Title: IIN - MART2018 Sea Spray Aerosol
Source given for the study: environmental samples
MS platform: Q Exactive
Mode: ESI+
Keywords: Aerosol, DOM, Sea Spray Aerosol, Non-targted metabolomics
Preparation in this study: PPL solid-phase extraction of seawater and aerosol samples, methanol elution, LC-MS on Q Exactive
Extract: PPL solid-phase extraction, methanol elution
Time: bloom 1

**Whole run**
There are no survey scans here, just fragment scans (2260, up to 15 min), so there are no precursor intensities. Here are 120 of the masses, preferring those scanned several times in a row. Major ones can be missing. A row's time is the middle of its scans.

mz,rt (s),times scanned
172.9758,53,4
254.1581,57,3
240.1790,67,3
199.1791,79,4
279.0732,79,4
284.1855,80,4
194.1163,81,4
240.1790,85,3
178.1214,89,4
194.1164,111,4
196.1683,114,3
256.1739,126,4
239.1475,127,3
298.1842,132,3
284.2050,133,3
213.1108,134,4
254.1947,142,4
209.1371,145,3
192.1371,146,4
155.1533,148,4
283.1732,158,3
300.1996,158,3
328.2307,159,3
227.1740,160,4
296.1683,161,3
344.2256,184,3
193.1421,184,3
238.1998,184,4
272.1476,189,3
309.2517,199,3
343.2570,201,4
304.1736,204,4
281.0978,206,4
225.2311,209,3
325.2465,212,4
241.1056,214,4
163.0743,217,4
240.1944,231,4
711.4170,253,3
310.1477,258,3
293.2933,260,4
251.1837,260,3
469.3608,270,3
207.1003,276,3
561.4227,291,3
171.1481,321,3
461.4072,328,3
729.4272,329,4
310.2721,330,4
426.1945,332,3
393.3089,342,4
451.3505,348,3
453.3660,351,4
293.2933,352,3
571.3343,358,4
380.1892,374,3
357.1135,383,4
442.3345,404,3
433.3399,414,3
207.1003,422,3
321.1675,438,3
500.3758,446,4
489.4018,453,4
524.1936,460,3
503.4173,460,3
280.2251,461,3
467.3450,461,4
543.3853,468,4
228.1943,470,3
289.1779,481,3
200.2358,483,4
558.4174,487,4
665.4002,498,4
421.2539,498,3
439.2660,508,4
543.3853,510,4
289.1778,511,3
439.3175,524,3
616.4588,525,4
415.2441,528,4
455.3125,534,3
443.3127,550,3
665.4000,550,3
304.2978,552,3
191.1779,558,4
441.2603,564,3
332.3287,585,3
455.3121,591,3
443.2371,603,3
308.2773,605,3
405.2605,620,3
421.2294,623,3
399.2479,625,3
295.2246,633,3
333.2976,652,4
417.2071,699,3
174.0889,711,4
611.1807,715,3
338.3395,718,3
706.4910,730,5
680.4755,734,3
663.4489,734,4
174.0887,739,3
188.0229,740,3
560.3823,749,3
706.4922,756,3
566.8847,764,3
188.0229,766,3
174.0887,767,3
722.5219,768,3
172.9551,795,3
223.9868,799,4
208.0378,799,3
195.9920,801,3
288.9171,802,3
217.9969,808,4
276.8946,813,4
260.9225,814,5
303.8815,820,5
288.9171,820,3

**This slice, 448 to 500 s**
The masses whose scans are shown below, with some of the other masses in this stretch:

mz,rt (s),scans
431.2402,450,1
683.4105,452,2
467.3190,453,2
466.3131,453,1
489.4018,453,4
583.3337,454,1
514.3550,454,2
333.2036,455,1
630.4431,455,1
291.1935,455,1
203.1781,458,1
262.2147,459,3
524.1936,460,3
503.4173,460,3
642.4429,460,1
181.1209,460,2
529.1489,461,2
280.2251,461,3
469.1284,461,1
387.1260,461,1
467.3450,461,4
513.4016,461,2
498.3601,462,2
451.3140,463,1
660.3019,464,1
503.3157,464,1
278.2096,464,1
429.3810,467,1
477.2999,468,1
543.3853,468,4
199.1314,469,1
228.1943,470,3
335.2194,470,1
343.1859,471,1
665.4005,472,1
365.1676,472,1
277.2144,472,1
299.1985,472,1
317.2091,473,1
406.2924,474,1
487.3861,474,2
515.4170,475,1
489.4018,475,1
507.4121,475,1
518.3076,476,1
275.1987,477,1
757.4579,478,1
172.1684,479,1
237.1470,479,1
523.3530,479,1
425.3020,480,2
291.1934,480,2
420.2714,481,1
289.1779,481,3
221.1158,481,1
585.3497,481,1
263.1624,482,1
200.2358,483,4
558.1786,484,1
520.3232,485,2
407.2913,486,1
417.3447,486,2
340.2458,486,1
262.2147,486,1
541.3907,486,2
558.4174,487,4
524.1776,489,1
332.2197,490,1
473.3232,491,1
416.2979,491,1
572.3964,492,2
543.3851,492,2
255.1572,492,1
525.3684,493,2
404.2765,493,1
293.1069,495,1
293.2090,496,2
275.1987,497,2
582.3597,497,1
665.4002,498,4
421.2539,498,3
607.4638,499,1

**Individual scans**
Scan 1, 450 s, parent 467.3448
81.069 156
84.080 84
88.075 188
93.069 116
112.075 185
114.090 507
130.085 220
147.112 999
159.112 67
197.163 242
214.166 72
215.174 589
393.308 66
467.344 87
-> Ion C26H47N2O5+, likely [M+H]+ of C26H46N2O5; structure open.
Fragment ions: 81.069 C6H9+; 84.080 C5H10N+; 88.075 C4H10NO+; 93.069 C7H9+; 112.075 C6H10NO+; 114.090 C6H12NO+; 130.085 C6H12NO2+; 147.112 C6H15N2O2+; 159.112 C7H15N2O2+; 197.163 C11H21N2O+; 215.174 C11H23N2O2+; 393.308 C23H41N2O3+ (loss of C3H6O2); 467.344 C26H47N2O5+ (precursor)

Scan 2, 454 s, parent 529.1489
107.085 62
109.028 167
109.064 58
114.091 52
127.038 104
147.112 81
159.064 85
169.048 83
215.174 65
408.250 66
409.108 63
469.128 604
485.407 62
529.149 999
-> Best ion formula, uncertain: C21H30NaO14+.
Fragment ions: 107.085 C8H11+; 109.028 C6H5O2+; 109.064 C7H9O+; 127.038 C6H7O3+; 159.064 C7H11O4+; 169.048 C8H9O4+; 409.108 C17H22NaO10+; 469.128 C19H26NaO12+ (loss of C2H4O2); 529.149 C21H30NaO14+ (precursor)

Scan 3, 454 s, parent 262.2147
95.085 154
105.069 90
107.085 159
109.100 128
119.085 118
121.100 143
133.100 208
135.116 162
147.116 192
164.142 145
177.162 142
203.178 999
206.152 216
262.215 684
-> Composition C17H28NO+; not identified further.
Fragment ions: 95.085 C7H11+; 105.069 C8H9+; 107.085 C8H11+; 109.100 C8H13+; 119.085 C9H11+; 121.100 C9H13+; 133.100 C10H13+; 135.116 C10H15+; 147.116 C11H15+; 164.142 C11H18N+ (loss of C6H10O); 177.162 C13H21+ (loss of C4H7NO); 203.178 C15H23+ (loss of C2H5NO); 206.152 C13H20NO+ (loss of C4H8); 262.215 C17H28NO+ (precursor)

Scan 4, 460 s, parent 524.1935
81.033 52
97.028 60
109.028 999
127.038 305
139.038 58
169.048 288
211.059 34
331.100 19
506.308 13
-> [M+NH4]+ of C21H30O14; a weak lead is CC(=O)OCC(COC(C)=O)OC1OC(COC(C)=O)C(OC(C)=O)C(OC(C)=O)C1OC(C)=O or something close to it.
Ranked candidates for C21H30O14 [M+NH4]+: CC(=O)OCC(COC(C)=O)OC1OC(COC(C)=O)C(OC(C)=O)C(OC(C)=O)C1OC(C)=O: 0.24; CC(=O)OCC(COC1OC(COC(C)=O)C(OC(C)=O)C(OC(C)=O)C1OC(C)=O)OC(C)=O: 0.12; not listed: 0.64
Fragment ions: 81.033 C5H5O+; 97.028 C5H5O2+; 109.028 C6H5O2+; 127.038 C6H7O3+; 139.038 C7H7O3+; 169.048 C8H9O4+

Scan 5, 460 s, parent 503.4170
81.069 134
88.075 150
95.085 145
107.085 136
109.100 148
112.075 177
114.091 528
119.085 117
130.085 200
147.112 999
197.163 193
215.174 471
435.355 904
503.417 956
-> Best ion formula, uncertain: C31H55N2O3+.
Fragment ions: 81.069 C6H9+; 88.075 C4H10NO+; 95.085 C7H11+; 107.085 C8H11+; 109.100 C8H13+; 112.075 C6H10NO+; 114.091 C6H12NO+; 119.085 C9H11+; 130.085 C6H12NO2+; 147.112 C6H15N2O2+; 197.163 C11H21N2O+; 215.174 C11H23N2O2+; 435.355 C26H47N2O3+ (loss of C5H8); 503.417 C31H55N2O3+ (precursor)

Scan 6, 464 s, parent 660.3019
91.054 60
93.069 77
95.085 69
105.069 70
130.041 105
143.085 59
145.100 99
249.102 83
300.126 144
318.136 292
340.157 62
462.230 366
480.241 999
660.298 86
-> Mass differences fit C6H12O6 to 480.241. Small ions: 145.100 C11H13+, 143.085 C11H11+, 105.069 C8H9+, 95.085 C7H11+, 93.069 C7H9+, 91.054 C7H7+.

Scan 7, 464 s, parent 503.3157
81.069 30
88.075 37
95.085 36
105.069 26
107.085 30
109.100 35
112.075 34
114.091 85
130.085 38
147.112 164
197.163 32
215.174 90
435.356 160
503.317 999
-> Small ions: 147.112 C6H15N2O2+, 130.085 C6H12NO2+, 114.091 C6H12NO+, 112.075 C6H10NO+, 109.100 C8H13+, 107.085 C8H11+, 105.069 C8H9+, 95.085 C7H11+, 88.075 C4H10NO+, 81.069 C6H9+.

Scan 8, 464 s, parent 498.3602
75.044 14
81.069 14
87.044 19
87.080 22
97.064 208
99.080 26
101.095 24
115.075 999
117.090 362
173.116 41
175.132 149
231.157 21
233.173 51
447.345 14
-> Ion C24H52NO9+, likely [M+NH4]+ of C24H48O9; structure open.
Fragment ions: 97.064 C6H9O+; 115.075 C6H11O2+; 117.090 C6H13O2+; 173.116 C9H17O3+; 175.132 C9H19O3+; 233.173 C12H25O4+

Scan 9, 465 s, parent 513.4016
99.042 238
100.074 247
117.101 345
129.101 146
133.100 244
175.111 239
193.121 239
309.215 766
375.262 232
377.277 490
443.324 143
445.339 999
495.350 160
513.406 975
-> Candidate ion formulas, none certain: C32H53N2O3+, score 0.51. The first would be C32H52N2O3 as [M+H]+. Under C32H53N2O3+: fragment formulas: 445.339 C27H45N2O3+, 443.324 C27H43N2O3+, 377.277 C22H37N2O3+, 375.262 C22H35N2O3+, 309.215 C17H29N2O3+, 193.121 C12H17O2+, 175.111 C12H15O+, 133.100 C10H13+, 129.101 C6H13N2O+, 117.101 C5H13N2O+. Mass differences fit C5H8 to 445.339.

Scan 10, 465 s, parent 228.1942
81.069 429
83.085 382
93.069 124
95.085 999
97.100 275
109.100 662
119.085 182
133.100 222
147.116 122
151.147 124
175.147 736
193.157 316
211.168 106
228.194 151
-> Composition C13H26NO2+; not identified further.
Fragment ions: 81.069 C6H9+; 83.085 C6H11+; 93.069 C7H9+; 95.085 C7H11+; 97.100 C7H13+; 109.100 C8H13+; 119.085 C9H11+; 133.100 C10H13+; 147.116 C11H15+; 151.147 C11H19+ (loss of C2H7NO2); 175.147 C13H19+ (loss of 2 H2O + NH3); 193.157 C13H21O+ (loss of H2O + NH3); 211.168 C13H23O2+ (loss of NH3); 228.194 C13H26NO2+ (precursor)

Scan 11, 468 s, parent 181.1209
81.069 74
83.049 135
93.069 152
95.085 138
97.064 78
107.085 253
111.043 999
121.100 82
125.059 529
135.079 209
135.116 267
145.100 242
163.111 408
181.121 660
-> Composition C11H17O2+; not identified further.
Fragment ions: 81.069 C6H9+; 83.049 C5H7O+ (loss of C6H10O); 93.069 C7H9+ (loss of C4H8O2); 95.085 C7H11+ (loss of C4H6O2); 97.064 C6H9O+ (loss of C5H8O); 107.085 C8H11+ (loss of C3H6O2); 111.043 C6H7O2+ (loss of C5H10); 121.100 C9H13+ (loss of C2H4O2); 125.059 C7H9O2+ (loss of C4H8); 135.079 C9H11O+ (loss of C2H6O); 135.116 C10H15+ (loss of CH2O2); 145.100 C11H13+ (loss of 2 H2O); 163.111 C11H15O+ (loss of H2O); 181.121 C11H17O2+ (precursor)

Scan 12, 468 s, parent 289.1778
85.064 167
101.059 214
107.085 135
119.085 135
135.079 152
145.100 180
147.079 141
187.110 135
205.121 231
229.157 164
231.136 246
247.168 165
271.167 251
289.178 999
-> Composition C18H25O3+; not identified further.
Fragment ions: 85.064 C5H9O+; 101.059 C5H9O2+; 107.085 C8H11+; 119.085 C9H11+; 135.079 C9H11O+; 145.100 C11H13+; 147.079 C10H11O+; 187.110 C13H15O+; 205.121 C13H17O2+ (loss of C5H8O); 229.157 C16H21O+ (loss of C2H4O2); 231.136 C15H19O2+ (loss of C3H6O); 247.168 C16H23O2+ (loss of C2H2O); 271.167 C18H23O2+ (loss of H2O); 289.178 C18H25O3+ (precursor)

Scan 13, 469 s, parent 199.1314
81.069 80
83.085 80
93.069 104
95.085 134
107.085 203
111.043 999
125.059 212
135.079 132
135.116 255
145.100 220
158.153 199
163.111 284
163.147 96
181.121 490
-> Composition C11H19O3+; not identified further.
Fragment ions: 81.069 C6H9+; 83.085 C6H11+; 93.069 C7H9+; 95.085 C7H11+; 107.085 C8H11+ (loss of C3H8O3); 111.043 C6H7O2+ (loss of C5H12O); 125.059 C7H9O2+ (loss of C4H10O); 135.079 C9H11O+; 135.116 C10H15+ (loss of CH2O2 + H2O); 145.100 C11H13+ (loss of 3 H2O); 163.111 C11H15O+ (loss of 2 H2O); 181.121 C11H17O2+ (loss of H2O)

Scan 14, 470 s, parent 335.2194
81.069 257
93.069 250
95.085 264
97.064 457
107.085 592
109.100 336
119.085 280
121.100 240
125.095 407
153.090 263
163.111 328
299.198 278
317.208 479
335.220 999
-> Composition C20H31O4+; not identified further.
Fragment ions: 81.069 C6H9+; 93.069 C7H9+; 95.085 C7H11+; 97.064 C6H9O+; 107.085 C8H11+; 109.100 C8H13+; 119.085 C9H11+; 121.100 C9H13+; 125.095 C8H13O+; 153.090 C9H13O2+; 163.111 C11H15O+; 299.198 C20H27O2+ (loss of 2 H2O); 335.220 C20H31O4+ (precursor)

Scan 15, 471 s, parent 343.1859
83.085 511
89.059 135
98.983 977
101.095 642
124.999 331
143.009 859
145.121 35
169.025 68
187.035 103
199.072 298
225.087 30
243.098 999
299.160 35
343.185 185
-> Ion C14H32O7P+, likely [M+H]+ of C14H31O7P; structure open.
Ranked candidates for C14H31O7P [M+H]+: bis(2-butoxyethyl) 2-hydroxyethyl phosphate, CCCCOCCOP(=O)(OCCO)OCCOCCCC: 0.51; CCCCOCCOCCOP(=O)(O)OCCOCCCC (in silico): 0.05; not listed: 0.44
Fragment ions: 83.085 C6H11+; 89.059 C4H9O2+; 98.983 H4O4P+; 101.095 C6H13O+; 124.999 C2H6O4P+; 143.009 C2H8O5P+; 169.025 C4H10O5P+; 187.035 C4H12O6P+; 199.072 C6H16O5P+; 243.098 C8H20O6P+; 343.185 C14H32O7P+ (precursor)

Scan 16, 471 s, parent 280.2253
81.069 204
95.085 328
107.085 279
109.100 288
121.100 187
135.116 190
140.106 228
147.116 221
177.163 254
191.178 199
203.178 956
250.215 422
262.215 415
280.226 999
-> Composition C17H30NO2+; not identified further.
Fragment ions: 81.069 C6H9+; 95.085 C7H11+; 107.085 C8H11+; 109.100 C8H13+; 121.100 C9H13+; 135.116 C10H15+; 140.106 C8H14NO+; 147.116 C11H15+; 177.163 C13H21+; 191.178 C14H23+ (loss of C3H7NO2); 203.178 C15H23+ (loss of C2H7NO2); 250.215 C16H28NO+ (loss of CH2O); 262.215 C17H28NO+ (loss of H2O); 280.226 C17H30NO2+ (precursor)

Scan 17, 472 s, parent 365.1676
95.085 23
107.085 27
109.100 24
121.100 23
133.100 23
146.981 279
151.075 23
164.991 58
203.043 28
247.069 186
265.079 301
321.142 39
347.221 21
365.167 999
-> Comes out with scan 15, and together they fit one molecule, C14H31O7P, as [M+H]+ there and [M+Na]+ here. [M+Na]+ of C14H31O7P, probably bis(2-butoxyethyl) 2-hydroxyethyl phosphate, CCCCOCCOP(=O)(OCCO)OCCOCCCC. Likely class: Organic phosphoric acids and derivatives.
Ranked candidates for C14H31O7P [M+Na]+: bis(2-butoxyethyl) 2-hydroxyethyl phosphate, CCCCOCCOP(=O)(OCCO)OCCOCCCC: 0.71; not listed: 0.29
Fragment ions: 95.085 C7H11+; 107.085 C8H11+; 109.100 C8H13+; 121.100 C9H13+; 133.100 C10H13+; 146.981 C2H5NaO4P+; 151.075 C9H11O2+; 164.991 C2H7NaO5P+; 203.043 C6H13NaO4P+; 247.069 C8H17NaO5P+; 265.079 C8H19NaO6P+; 321.142 C12H27NaO6P+ (loss of C2H4O); 365.167 C14H31NaO7P+ (precursor)

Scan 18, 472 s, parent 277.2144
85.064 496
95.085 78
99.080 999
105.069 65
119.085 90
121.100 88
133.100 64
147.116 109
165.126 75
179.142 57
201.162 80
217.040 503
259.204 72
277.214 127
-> Composition C18H29O2+; not identified further.
Fragment ions: 85.064 C5H9O+; 95.085 C7H11+; 99.080 C6H11O+; 105.069 C8H9+; 119.085 C9H11+; 121.100 C9H13+; 133.100 C10H13+; 147.116 C11H15+; 165.126 C11H17O+; 179.142 C12H19O+ (loss of C6H10O); 201.162 C15H21+ (loss of C3H8O2); 259.204 C18H27O+ (loss of H2O); 277.214 C18H29O2+ (precursor)

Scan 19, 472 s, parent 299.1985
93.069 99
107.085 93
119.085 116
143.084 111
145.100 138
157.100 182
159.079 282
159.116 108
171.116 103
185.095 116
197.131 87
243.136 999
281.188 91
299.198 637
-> Best ion formula, uncertain: C20H27O2+.
Fragment ions: 93.069 C7H9+; 107.085 C8H11+; 119.085 C9H11+; 143.084 C11H11+; 145.100 C11H13+; 157.100 C12H13+; 159.079 C11H11O+; 159.116 C12H15+; 171.116 C13H15+; 185.095 C13H13O+; 197.131 C15H17+; 243.136 C16H19O2+ (loss of C4H8); 281.188 C20H25O+ (loss of H2O); 299.198 C20H27O2+ (precursor)

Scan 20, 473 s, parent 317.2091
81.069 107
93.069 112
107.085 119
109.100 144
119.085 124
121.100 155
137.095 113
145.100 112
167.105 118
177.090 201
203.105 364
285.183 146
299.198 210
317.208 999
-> Composition C20H29O3+; not identified further.
Fragment ions: 81.069 C6H9+; 93.069 C7H9+; 107.085 C8H11+; 109.100 C8H13+; 119.085 C9H11+; 121.100 C9H13+; 137.095 C9H13O+; 145.100 C11H13+; 167.105 C10H15O2+; 177.090 C11H13O2+; 203.105 C13H15O2+; 285.183 C19H25O2+ (loss of CH4O); 299.198 C20H27O2+ (loss of H2O); 317.208 C20H29O3+ (precursor)

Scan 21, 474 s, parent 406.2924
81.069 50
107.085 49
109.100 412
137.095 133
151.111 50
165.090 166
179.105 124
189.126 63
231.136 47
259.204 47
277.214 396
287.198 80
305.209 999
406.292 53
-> Composition C24H40NO4+; not identified further.
Fragment ions: 81.069 C6H9+; 107.085 C8H11+; 109.100 C8H13+; 137.095 C9H13O+; 151.111 C10H15O+; 165.090 C10H13O2+; 179.105 C11H15O2+; 189.126 C13H17O+; 231.136 C15H19O2+; 259.204 C18H27O+; 277.214 C18H29O2+; 287.198 C19H27O2+; 305.209 C19H29O3+; 406.292 C24H40NO4+ (precursor)

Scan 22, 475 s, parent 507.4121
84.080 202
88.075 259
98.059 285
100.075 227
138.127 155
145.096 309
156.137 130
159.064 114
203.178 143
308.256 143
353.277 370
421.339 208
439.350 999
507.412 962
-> Composition C30H55N2O4+; not identified further.
Fragment ions: 84.080 C5H10N+; 88.075 C4H10NO+; 98.059 C5H8NO+; 100.075 C5H10NO+; 138.127 C9H16N+; 145.096 C6H13N2O2+; 156.137 C9H18NO+; 159.064 C7H11O4+; 203.178 C15H23+; 308.256 C19H34NO2+; 353.277 C20H37N2O3+; 421.339 C25H45N2O3+ (loss of C5H10O); 439.350 C25H47N2O4+ (loss of C5H8); 507.412 C30H55N2O4+ (precursor)

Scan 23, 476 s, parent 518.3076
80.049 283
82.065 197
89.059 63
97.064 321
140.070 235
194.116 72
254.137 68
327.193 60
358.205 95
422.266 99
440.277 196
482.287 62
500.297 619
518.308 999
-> Composition C29H44NO7+; not identified further.
Fragment ions: 80.049 C5H6N+; 82.065 C5H8N+; 97.064 C6H9O+; 140.070 C7H10NO2+; 194.116 C11H16NO2+; 254.137 C13H20NO4+; 327.193 C21H27O3+; 422.266 C27H36NO3+; 440.277 C27H38NO4+ (loss of C2H6O3); 482.287 C29H40NO5+ (loss of 2 H2O); 500.297 C29H42NO6+ (loss of H2O); 518.308 C29H44NO7+ (precursor)

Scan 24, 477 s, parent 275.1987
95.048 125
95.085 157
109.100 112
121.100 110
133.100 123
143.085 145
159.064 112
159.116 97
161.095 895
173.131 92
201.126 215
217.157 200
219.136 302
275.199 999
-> Composition C18H27O2+; not identified further.
Fragment ions: 95.048 C6H7O+; 95.085 C7H11+; 109.100 C8H13+; 121.100 C9H13+; 133.100 C10H13+; 143.085 C11H11+; 159.116 C12H15+; 161.095 C11H13O+; 173.131 C13H17+; 201.126 C14H17O+ (loss of C4H10O); 217.157 C15H21O+ (loss of C3H6O); 219.136 C14H19O2+ (loss of C4H8); 275.199 C18H27O2+ (precursor)

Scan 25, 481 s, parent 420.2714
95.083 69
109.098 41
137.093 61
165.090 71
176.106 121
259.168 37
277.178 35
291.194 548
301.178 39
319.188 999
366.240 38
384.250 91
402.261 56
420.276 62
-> Composition C24H38NO5+; not identified further.
Fragment ions: 165.090 C10H13O2+; 176.106 C11H14NO+; 291.194 C18H27O3+; 319.188 C19H27O4+; 384.250 C24H34NO3+ (loss of 2 H2O); 402.261 C24H36NO4+ (loss of H2O); 420.276 C24H38NO5+ (precursor)

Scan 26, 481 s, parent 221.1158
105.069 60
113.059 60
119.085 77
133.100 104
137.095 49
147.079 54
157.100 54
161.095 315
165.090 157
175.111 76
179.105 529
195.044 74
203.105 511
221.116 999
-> Composition C13H17O3+; not identified further.
Fragment ions: 105.069 C8H9+; 113.059 C6H9O2+; 119.085 C9H11+; 133.100 C10H13+ (loss of C3H4O3); 137.095 C9H13O+ (loss of C4H4O2); 147.079 C10H11O+ (loss of C3H6O2); 157.100 C12H13+ (loss of CH2O2 + H2O); 161.095 C11H13O+ (loss of C2H4O2); 165.090 C10H13O2+ (loss of C3H4O); 175.111 C12H15O+ (loss of CH2O2); 179.105 C11H15O2+ (loss of C2H2O); 203.105 C13H15O2+ (loss of H2O); 221.116 C13H17O3+ (precursor)

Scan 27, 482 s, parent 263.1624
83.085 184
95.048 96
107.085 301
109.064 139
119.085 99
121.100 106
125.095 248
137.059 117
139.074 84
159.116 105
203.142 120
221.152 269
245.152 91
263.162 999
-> Composition C16H23O3+; not identified further.
Fragment ions: 83.085 C6H11+; 95.048 C6H7O+; 107.085 C8H11+; 109.064 C7H9O+; 119.085 C9H11+; 121.100 C9H13+; 125.095 C8H13O+; 137.059 C8H9O2+; 139.074 C8H11O2+; 159.116 C12H15+; 203.142 C14H19O+ (loss of C2H4O2); 221.152 C14H21O2+ (loss of C2H2O); 245.152 C16H21O2+ (loss of H2O); 263.162 C16H23O3+ (precursor)

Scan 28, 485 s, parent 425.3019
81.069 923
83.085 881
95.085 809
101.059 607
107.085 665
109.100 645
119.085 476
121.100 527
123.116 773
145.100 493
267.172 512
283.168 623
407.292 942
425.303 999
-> Composition C28H41O3+; not identified further.
Fragment ions: 81.069 C6H9+; 83.085 C6H11+; 95.085 C7H11+; 101.059 C5H9O2+; 107.085 C8H11+; 109.100 C8H13+; 119.085 C9H11+; 121.100 C9H13+; 123.116 C9H15+; 145.100 C11H13+; 267.172 C19H23O+; 283.168 C19H23O2+; 407.292 C28H39O2+ (loss of H2O); 425.303 C28H41O3+ (precursor)

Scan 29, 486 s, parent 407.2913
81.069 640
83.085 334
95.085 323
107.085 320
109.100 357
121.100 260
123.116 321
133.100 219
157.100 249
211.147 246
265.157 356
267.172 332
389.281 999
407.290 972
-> Best ion formula, uncertain: C28H39O2+.
Fragment ions: 81.069 C6H9+; 83.085 C6H11+; 95.085 C7H11+; 107.085 C8H11+; 109.100 C8H13+; 121.100 C9H13+; 123.116 C9H15+; 133.100 C10H13+; 157.100 C12H13+; 211.147 C16H19+; 265.157 C19H21O+; 267.172 C19H23O+; 389.281 C28H37O+ (loss of H2O); 407.290 C28H39O2+ (precursor)

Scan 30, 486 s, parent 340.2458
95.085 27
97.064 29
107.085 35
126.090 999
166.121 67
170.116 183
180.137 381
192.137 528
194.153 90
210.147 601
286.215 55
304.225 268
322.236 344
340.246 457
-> Ion C19H34NO4+, likely [M+H]+ of C19H33NO4; structure open.
Fragment ions: 126.090 C7H12NO+; 166.121 C10H16NO+; 170.116 C9H16NO2+; 180.137 C11H18NO+; 192.137 C12H18NO+; 194.153 C12H20NO+; 210.147 C12H20NO2+; 286.215 C19H28NO+ (loss of 3 H2O); 304.225 C19H30NO2+ (loss of 2 H2O); 322.236 C19H32NO3+ (loss of H2O); 340.246 C19H34NO4+ (precursor)

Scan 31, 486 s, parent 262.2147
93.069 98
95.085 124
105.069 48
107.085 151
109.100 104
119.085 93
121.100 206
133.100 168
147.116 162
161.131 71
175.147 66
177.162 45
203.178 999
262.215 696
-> Composition C17H28NO+; not identified further.
Fragment ions: 93.069 C7H9+; 95.085 C7H11+; 105.069 C8H9+; 107.085 C8H11+; 109.100 C8H13+; 119.085 C9H11+; 121.100 C9H13+; 133.100 C10H13+; 147.116 C11H15+; 161.131 C12H17+; 175.147 C13H19+ (loss of C4H9NO); 177.162 C13H21+ (loss of C4H7NO); 203.178 C15H23+ (loss of C2H5NO); 262.215 C17H28NO+ (precursor)

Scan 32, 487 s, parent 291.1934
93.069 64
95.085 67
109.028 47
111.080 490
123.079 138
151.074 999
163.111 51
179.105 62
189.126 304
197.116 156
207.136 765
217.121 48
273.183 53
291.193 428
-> Composition C18H27O3+; not identified further.
Fragment ions: 93.069 C7H9+; 95.085 C7H11+; 109.028 C6H5O2+; 111.080 C7H11O+; 123.079 C8H11O+; 151.074 C9H11O2+; 163.111 C11H15O+; 179.105 C11H15O2+; 189.126 C13H17O+; 197.116 C11H17O3+ (loss of C7H10); 207.136 C13H19O2+ (loss of C5H8O); 217.121 C14H17O2+ (loss of C4H10O); 273.183 C18H25O2+ (loss of H2O); 291.193 C18H27O3+ (precursor)

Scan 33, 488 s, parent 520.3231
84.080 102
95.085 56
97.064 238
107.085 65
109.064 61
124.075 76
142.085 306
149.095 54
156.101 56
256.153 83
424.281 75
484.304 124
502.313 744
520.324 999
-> Composition C29H46NO7+; not identified further.
Fragment ions: 84.080 C5H10N+; 95.085 C7H11+; 97.064 C6H9O+; 107.085 C8H11+; 109.064 C7H9O+; 124.075 C7H10NO+; 142.085 C7H12NO2+; 149.095 C10H13O+; 156.101 C8H14NO2+; 256.153 C13H22NO4+; 424.281 C27H38NO3+; 484.304 C29H42NO5+ (loss of 2 H2O); 502.313 C29H44NO6+ (loss of H2O); 520.324 C29H46NO7+ (precursor)

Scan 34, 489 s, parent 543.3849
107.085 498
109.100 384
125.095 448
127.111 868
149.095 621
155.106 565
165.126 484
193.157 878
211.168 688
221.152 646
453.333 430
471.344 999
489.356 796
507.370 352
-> Ion C30H55O8+, likely [M+H]+ of C30H54O8; structure open.
Fragment ions: 107.085 C8H11+; 109.100 C8H13+; 125.095 C8H13O+; 127.111 C8H15O+; 149.095 C10H13O+; 155.106 C9H15O2+; 165.126 C11H17O+; 193.157 C13H21O+; 211.168 C13H23O2+; 221.152 C14H21O2+; 453.333 C30H45O3+; 471.344 C30H47O4+

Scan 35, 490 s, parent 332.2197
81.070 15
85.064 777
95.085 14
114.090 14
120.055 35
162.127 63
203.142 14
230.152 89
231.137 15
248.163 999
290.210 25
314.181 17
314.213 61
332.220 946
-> Composition C20H30NO3+; not identified further.
Fragment ions: 85.064 C5H9O+; 162.127 C11H16N+; 230.152 C15H20NO+; 248.163 C15H22NO2+ (loss of C5H8O); 332.220 C20H30NO3+ (precursor)

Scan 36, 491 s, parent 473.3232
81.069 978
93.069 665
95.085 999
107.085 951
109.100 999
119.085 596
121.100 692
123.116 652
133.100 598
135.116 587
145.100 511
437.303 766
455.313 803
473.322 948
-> Composition C29H45O5+; not identified further.
Fragment ions: 81.069 C6H9+; 93.069 C7H9+; 95.085 C7H11+; 107.085 C8H11+; 109.100 C8H13+; 119.085 C9H11+; 121.100 C9H13+; 123.116 C9H15+; 133.100 C10H13+; 135.116 C10H15+; 145.100 C11H13+; 437.303 C29H41O3+ (loss of 2 H2O); 455.313 C29H43O4+ (loss of H2O); 473.322 C29H45O5+ (precursor)

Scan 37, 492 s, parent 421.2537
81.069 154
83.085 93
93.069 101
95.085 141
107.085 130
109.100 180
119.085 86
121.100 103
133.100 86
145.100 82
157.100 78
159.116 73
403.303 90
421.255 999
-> Ion C22H38NaO6+, likely [M+Na]+ of C22H38O6; structure open. Another ion of the same compound would help confirm this.
Fragment ions: 81.069 C6H9+; 83.085 C6H11+; 93.069 C7H9+; 95.085 C7H11+; 107.085 C8H11+; 109.100 C8H13+; 119.085 C9H11+; 121.100 C9H13+; 133.100 C10H13+; 145.100 C11H13+; 157.100 C12H13+; 159.116 C12H15+; 421.255 C22H38NaO6+ (precursor)

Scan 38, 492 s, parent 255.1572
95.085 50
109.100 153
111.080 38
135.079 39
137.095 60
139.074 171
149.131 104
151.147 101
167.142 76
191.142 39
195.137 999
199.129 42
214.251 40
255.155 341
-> Composition C14H23O4+; not identified further.
Fragment ions: 95.085 C7H11+; 109.100 C8H13+; 137.095 C9H13O+; 139.074 C8H11O2+; 149.131 C11H17+; 151.147 C11H19+; 167.142 C11H19O+ (loss of C3H4O3); 195.137 C12H19O2+ (loss of C2H4O2); 255.155 C14H23O4+ (precursor)

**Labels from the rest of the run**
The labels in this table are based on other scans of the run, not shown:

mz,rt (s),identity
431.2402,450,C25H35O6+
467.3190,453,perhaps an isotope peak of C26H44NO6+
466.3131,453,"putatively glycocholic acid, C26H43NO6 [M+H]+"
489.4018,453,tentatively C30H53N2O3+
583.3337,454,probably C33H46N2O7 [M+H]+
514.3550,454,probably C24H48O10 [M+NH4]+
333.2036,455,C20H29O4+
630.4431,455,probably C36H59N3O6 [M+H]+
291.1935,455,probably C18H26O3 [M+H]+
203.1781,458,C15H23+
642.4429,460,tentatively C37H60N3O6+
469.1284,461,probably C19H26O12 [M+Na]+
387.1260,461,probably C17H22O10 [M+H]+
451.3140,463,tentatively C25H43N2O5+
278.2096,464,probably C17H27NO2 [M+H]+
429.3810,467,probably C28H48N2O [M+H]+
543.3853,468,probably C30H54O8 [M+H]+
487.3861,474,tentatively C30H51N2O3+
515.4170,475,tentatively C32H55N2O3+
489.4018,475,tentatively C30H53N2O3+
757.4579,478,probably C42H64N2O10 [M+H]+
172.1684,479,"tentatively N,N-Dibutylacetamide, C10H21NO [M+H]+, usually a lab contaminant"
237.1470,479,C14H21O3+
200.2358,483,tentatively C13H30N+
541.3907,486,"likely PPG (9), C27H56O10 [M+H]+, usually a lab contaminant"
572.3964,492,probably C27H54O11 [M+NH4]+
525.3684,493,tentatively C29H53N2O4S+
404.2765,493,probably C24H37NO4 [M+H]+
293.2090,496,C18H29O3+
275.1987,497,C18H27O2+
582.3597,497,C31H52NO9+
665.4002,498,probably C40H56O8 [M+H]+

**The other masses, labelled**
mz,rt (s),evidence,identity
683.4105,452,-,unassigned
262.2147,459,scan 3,C17H28NO+
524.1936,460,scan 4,"tentatively CC(=O)OCC(COC(C)=O)OC1OC(COC(C)=O)C(OC(C)=O)C(OC(C)=O)C1OC(C)=O or an isomer, C21H30O14 [M+NH4]+"
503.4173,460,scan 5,tentatively C31H55N2O3+
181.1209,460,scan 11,C11H17O2+
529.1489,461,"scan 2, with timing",probably [M+Na]+ of the molecule that gives 524.1936 (C21H30O14)
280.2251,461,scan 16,C17H30NO2+
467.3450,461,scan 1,probably C26H46N2O5 [M+H]+
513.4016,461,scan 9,unassigned
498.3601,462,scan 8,probably C24H48O9 [M+NH4]+
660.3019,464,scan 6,unassigned
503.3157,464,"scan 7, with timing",probably [M+Na]+ of the molecule that gives 498.3601 (C24H48O9)
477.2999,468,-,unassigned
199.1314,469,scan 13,C11H19O3+
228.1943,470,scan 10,C13H26NO2+
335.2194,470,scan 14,C20H31O4+
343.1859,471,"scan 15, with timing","probably [M+H]+ of the molecule that gives 365.1676 (likely bis(2-butoxyethyl) 2-hydroxyethyl phosphate), usually a lab contaminant"
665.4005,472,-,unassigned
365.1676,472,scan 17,"likely bis(2-butoxyethyl) 2-hydroxyethyl phosphate, C14H31O7P [M+Na]+, usually a lab contaminant"
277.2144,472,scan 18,C18H29O2+
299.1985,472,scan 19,tentatively C20H27O2+
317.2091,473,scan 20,C20H29O3+
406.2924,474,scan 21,C24H40NO4+
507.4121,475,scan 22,C30H55N2O4+
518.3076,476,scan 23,C29H44NO7+
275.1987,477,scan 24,C18H27O2+
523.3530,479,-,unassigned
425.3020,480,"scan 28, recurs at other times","C28H41O3+ (perhaps background, or a peak's tail)"
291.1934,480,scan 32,C18H27O3+
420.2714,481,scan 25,C24H38NO5+
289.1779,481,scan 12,C18H25O3+
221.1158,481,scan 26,C13H17O3+
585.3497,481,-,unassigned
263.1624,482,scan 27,C16H23O3+
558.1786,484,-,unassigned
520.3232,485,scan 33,C29H46NO7+
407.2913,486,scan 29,tentatively C28H39O2+
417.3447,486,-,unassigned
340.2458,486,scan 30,probably C19H33NO4 [M+H]+
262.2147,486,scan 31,C17H28NO+
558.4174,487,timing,"probably [M+NH4]+ of the molecule that gives 541.3907 (likely PPG (9)), usually a lab contaminant"
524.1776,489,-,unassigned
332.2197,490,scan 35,C20H30NO3+
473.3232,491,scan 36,C29H45O5+
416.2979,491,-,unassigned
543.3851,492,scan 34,probably C30H54O8 [M+H]+
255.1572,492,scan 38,C14H23O4+
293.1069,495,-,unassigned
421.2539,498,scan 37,probably C22H38O6 [M+Na]+
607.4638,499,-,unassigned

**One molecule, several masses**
- At 460 s, 2 masses probably come from one molecule, tentatively CC(=O)OCC(COC(C)=O)OC1OC(COC(C)=O)C(OC(C)=O)C(OC(C)=O)C1OC(C)=O or an isomer (C21H30O14): 524.1936 [M+NH4]+ and 529.1489 [M+Na]+.
- At 462 s, 2 masses probably come from one molecule, C24H48O9: 498.3601 [M+NH4]+ and 503.3157 [M+Na]+.
- At 472 s, 2 masses probably come from one molecule, likely bis(2-butoxyethyl) 2-hydroxyethyl phosphate (C14H31O7P), usually a lab contaminant: 365.1676 [M+Na]+ and 343.1859 [M+H]+.
- At 486 s, 2 masses probably come from one molecule, likely PPG (9) (C27H56O10), usually a lab contaminant: 541.3907 [M+H]+ and 558.4174 [M+NH4]+.